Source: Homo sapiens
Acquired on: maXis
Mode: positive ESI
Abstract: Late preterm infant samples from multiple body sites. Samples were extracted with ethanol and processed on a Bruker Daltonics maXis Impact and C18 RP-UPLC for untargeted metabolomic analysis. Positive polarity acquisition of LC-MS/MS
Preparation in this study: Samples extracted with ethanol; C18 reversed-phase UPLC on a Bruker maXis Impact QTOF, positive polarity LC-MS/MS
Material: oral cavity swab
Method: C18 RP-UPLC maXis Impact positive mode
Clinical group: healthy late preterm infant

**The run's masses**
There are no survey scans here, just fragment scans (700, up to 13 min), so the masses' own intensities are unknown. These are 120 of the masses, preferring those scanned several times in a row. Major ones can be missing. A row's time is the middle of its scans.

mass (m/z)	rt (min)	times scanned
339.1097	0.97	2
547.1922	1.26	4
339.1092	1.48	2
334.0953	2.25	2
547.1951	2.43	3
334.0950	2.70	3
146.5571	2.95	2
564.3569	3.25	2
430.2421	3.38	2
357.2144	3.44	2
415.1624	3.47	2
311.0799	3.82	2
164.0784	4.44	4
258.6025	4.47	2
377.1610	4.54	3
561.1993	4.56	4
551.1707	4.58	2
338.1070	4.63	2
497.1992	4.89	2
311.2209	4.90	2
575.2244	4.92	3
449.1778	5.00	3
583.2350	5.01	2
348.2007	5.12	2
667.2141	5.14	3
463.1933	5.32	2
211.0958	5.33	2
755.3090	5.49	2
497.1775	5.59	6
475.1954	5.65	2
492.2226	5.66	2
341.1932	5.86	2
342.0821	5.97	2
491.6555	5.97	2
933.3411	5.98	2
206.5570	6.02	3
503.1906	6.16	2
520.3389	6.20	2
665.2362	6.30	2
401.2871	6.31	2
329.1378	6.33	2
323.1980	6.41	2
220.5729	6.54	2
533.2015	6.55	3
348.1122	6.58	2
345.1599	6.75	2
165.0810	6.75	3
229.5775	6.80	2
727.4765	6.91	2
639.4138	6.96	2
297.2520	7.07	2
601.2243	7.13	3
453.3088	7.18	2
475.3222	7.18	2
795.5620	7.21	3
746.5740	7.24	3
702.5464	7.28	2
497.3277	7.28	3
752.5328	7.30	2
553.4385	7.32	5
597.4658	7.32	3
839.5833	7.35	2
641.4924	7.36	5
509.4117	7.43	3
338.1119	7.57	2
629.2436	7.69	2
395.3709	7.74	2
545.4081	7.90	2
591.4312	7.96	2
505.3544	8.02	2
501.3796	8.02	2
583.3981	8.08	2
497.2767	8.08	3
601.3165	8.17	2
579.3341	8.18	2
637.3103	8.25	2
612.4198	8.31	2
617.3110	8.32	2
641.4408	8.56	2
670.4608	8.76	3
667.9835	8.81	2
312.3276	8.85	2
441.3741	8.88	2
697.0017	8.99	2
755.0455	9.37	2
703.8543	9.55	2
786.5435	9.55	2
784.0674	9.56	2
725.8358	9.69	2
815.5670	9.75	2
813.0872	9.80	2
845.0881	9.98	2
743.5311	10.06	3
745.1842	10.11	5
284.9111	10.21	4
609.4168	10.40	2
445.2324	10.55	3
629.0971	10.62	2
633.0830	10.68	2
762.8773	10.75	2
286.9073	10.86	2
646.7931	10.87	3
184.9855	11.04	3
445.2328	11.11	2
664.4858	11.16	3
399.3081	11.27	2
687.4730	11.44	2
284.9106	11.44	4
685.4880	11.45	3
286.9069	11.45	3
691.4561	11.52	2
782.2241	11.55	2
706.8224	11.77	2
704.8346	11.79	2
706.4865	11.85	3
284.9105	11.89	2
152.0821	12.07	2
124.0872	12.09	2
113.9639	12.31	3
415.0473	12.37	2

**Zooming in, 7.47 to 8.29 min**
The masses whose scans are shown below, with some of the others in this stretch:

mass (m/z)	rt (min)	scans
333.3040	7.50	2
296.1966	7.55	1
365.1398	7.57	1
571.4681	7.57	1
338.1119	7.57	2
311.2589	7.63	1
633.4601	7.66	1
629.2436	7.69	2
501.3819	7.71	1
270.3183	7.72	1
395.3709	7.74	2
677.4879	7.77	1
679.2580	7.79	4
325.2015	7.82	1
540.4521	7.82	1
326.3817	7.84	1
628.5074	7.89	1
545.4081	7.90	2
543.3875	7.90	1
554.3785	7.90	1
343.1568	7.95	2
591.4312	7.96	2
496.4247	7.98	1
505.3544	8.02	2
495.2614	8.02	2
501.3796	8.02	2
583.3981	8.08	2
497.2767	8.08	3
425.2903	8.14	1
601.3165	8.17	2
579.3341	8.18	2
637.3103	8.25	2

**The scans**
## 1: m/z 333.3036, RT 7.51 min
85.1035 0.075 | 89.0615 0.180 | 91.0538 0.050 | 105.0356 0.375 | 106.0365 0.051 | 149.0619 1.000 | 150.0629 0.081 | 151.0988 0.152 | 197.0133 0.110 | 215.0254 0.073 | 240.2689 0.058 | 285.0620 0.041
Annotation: Tentative composition C19H41O4+. This scan alone may not settle the call. Much of the strong signal is not assigned to this ion.

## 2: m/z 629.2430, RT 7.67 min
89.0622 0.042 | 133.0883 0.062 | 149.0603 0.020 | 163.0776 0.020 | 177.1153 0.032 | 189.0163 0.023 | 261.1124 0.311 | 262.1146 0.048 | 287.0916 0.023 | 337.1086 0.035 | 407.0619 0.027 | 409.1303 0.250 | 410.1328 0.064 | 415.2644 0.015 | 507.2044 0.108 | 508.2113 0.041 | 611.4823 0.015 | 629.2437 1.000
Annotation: Tentative composition C36H37O10+. This ion alone may not settle the call.
Peak assignments:
- 629.2437 C36H37O10+ precursor
- 507.2044 C29H31O8+
- 409.1303 C23H21O7+
- 337.1086 C20H17O5+
- 287.0916 C16H15O5+
- 261.1124 C15H17O4+
- 163.0776 C10H11O2+
- 149.0603 C9H9O2+

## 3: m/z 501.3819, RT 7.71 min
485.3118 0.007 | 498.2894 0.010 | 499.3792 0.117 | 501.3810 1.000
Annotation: Tentative composition C26H54NaO7+. This ion alone may not settle the call.

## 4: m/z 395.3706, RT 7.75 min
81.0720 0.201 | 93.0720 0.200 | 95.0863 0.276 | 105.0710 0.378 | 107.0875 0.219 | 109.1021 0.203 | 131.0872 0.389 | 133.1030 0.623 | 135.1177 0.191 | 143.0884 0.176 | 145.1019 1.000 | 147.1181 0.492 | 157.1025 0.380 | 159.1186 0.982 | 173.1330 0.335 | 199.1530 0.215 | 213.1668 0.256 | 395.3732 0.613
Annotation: Low-mass fragments fit 135.1177 C10H15+, 109.1021 C8H13+, 107.0875 C8H11+, 95.0863 C7H11+. Formula candidates: C29H47+, score 0.23.

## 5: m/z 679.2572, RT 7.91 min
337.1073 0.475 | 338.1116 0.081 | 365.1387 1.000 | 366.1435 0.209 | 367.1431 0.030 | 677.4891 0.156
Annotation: Formula candidates: C33H43O15+, score 0.25; C40H39O10+, score 0.13.

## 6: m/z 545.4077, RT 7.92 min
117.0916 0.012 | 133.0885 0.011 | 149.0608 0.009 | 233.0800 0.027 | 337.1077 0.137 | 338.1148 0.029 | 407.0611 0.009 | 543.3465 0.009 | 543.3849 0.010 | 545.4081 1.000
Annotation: Tentative composition C28H58NaO8+. This ion alone may not settle the call.

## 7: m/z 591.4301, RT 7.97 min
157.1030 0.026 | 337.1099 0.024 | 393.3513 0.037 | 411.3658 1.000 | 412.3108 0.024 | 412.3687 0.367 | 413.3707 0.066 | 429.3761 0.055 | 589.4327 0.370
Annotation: Ion C35H59O7+, likely [M+H]+ of C35H58O7; structure open. This scan alone may not settle the call.
Structure candidates for C35H58O7 [M+H]+, most likely first:
- CCC(CCC(C)C1CCC2C3C(=O)C=C4CC(OC5OC(CO)C(O)C(O)C5O)CCC4(C)C3CCC12C)C(C)C 0.43
- none of these 0.57
Peak assignments:
- 429.3761 C29H49O2+
- 411.3658 C29H47O+

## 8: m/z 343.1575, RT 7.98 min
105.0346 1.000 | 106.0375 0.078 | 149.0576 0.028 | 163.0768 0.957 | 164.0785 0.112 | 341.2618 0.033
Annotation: [M+H]+ of C20H22O5; best candidate, uncertain: Di(propylene glycol) dibenzoate, CC(COCC(C)OC(=O)c1ccccc1)OC(=O)c1ccccc1. Class: Benzene and substituted derivatives.
Structure candidates for C20H22O5 [M+H]+, most likely first:
- Di(propylene glycol) dibenzoate, CC(COCC(C)OC(=O)c1ccccc1)OC(=O)c1ccccc1 0.61
- 2-(2-benzoyloxypropoxy)propyl benzoate, CC(COC(=O)c1ccccc1)OCC(C)OC(=O)c1ccccc1 0.11
- 3-(3-benzoyloxypropoxy)propyl benzoate, O=C(OCCCOCCCOC(=O)c1ccccc1)c1ccccc1 0.10
- 2-(1-benzoyloxypropan-2-yloxy)propyl benzoate, CC(COC(=O)c1ccccc1)OC(C)COC(=O)c1ccccc1 0.09
- none of these 0.09
Peak assignments:
- 163.0768 C10H11O2+
- 105.0346 C7H5O+

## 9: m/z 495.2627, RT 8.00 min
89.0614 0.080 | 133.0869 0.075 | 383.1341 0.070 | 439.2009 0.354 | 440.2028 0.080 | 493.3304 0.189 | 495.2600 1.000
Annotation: Neutral losses: C4H8 to 439.2009. Low-mass fragments fit 89.0614 C4H9O2+. Possible markers: 89.0614 (polyethylene glycol unit).

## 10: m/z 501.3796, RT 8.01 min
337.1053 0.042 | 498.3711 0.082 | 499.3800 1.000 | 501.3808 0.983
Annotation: Tentative composition C26H54NaO7+. This ion alone may not settle the call.

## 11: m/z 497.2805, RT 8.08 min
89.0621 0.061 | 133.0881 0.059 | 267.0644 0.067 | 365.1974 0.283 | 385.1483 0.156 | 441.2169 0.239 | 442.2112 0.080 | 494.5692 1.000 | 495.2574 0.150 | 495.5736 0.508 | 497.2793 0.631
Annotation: Tentative composition C24H41N4O5S+. This scan alone may not settle the call. Much of the strong signal is not assigned to this ion.

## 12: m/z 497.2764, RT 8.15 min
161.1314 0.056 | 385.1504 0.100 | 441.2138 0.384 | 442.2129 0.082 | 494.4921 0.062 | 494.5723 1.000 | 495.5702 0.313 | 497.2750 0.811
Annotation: Tentative composition C24H41N4O5S+. This scan alone may not settle the call.

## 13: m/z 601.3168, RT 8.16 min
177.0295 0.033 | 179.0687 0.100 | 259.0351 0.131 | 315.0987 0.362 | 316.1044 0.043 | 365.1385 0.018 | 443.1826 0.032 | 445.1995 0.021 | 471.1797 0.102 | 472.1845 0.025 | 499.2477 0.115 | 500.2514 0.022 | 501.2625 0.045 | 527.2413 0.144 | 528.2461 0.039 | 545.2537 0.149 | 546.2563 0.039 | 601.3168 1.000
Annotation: Tentative composition C28H51NaO10P+. This scan alone may not settle the call.
Peak assignments:
- 601.3168 C28H51NaO10P+ precursor
- 545.2537 C24H43NaO10P+ loss of C4H8
- 527.2413 C24H41NaO9P+ loss of C4H10O
- 471.1797 C20H33NaO9P+
- 443.1826 C19H33NaO8P+

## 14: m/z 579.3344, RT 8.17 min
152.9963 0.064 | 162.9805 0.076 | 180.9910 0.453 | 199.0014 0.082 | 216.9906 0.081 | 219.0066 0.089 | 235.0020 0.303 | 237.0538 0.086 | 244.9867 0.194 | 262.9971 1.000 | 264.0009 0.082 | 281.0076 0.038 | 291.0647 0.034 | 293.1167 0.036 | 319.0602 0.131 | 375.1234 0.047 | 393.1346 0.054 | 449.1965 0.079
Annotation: Tentative composition C28H52O10P+. This scan alone may not settle the call.

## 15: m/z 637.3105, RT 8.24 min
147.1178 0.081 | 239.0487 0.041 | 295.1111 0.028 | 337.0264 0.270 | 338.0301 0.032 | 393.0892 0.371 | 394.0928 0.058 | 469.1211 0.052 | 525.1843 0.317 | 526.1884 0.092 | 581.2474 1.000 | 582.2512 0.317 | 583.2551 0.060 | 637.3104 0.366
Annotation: Neutral losses: C4H8 to 581.2474. Formula candidates: C29H49O15+, score 0.20.

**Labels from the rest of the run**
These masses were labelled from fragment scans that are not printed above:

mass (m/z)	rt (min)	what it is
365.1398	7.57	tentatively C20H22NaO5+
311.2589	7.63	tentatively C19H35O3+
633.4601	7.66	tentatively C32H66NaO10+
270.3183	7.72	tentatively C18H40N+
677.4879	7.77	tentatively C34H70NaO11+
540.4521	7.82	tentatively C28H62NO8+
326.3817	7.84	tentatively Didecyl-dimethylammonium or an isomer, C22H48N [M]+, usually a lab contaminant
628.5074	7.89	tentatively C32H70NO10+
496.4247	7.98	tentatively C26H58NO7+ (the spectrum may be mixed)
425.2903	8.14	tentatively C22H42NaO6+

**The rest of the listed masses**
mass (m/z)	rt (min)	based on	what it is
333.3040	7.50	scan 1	tentatively C19H41O4+ (the spectrum may be mixed)
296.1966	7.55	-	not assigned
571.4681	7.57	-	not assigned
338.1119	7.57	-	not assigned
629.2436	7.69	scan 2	tentatively C36H37O10+
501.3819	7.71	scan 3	tentatively C26H54NaO7+
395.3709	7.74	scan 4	not assigned
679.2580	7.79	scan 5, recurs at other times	not assigned (perhaps background, or a peak's tail)
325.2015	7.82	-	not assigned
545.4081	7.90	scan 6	tentatively C28H58NaO8+
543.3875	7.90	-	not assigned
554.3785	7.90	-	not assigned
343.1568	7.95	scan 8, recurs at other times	tentatively Di(propylene glycol) dibenzoate, C20H22O5 [M+H]+, usually a lab contaminant (perhaps background, or a peak's tail)
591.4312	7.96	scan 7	probably C35H58O7 [M+H]+
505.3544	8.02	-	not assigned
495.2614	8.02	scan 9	not assigned
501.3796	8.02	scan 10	tentatively C26H54NaO7+
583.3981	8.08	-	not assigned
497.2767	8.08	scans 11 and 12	tentatively C24H41N4O5S+ (the spectrum may be mixed)
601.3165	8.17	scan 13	tentatively C28H51NaO10P+
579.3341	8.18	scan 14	tentatively C28H52O10P+
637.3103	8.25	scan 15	not assigned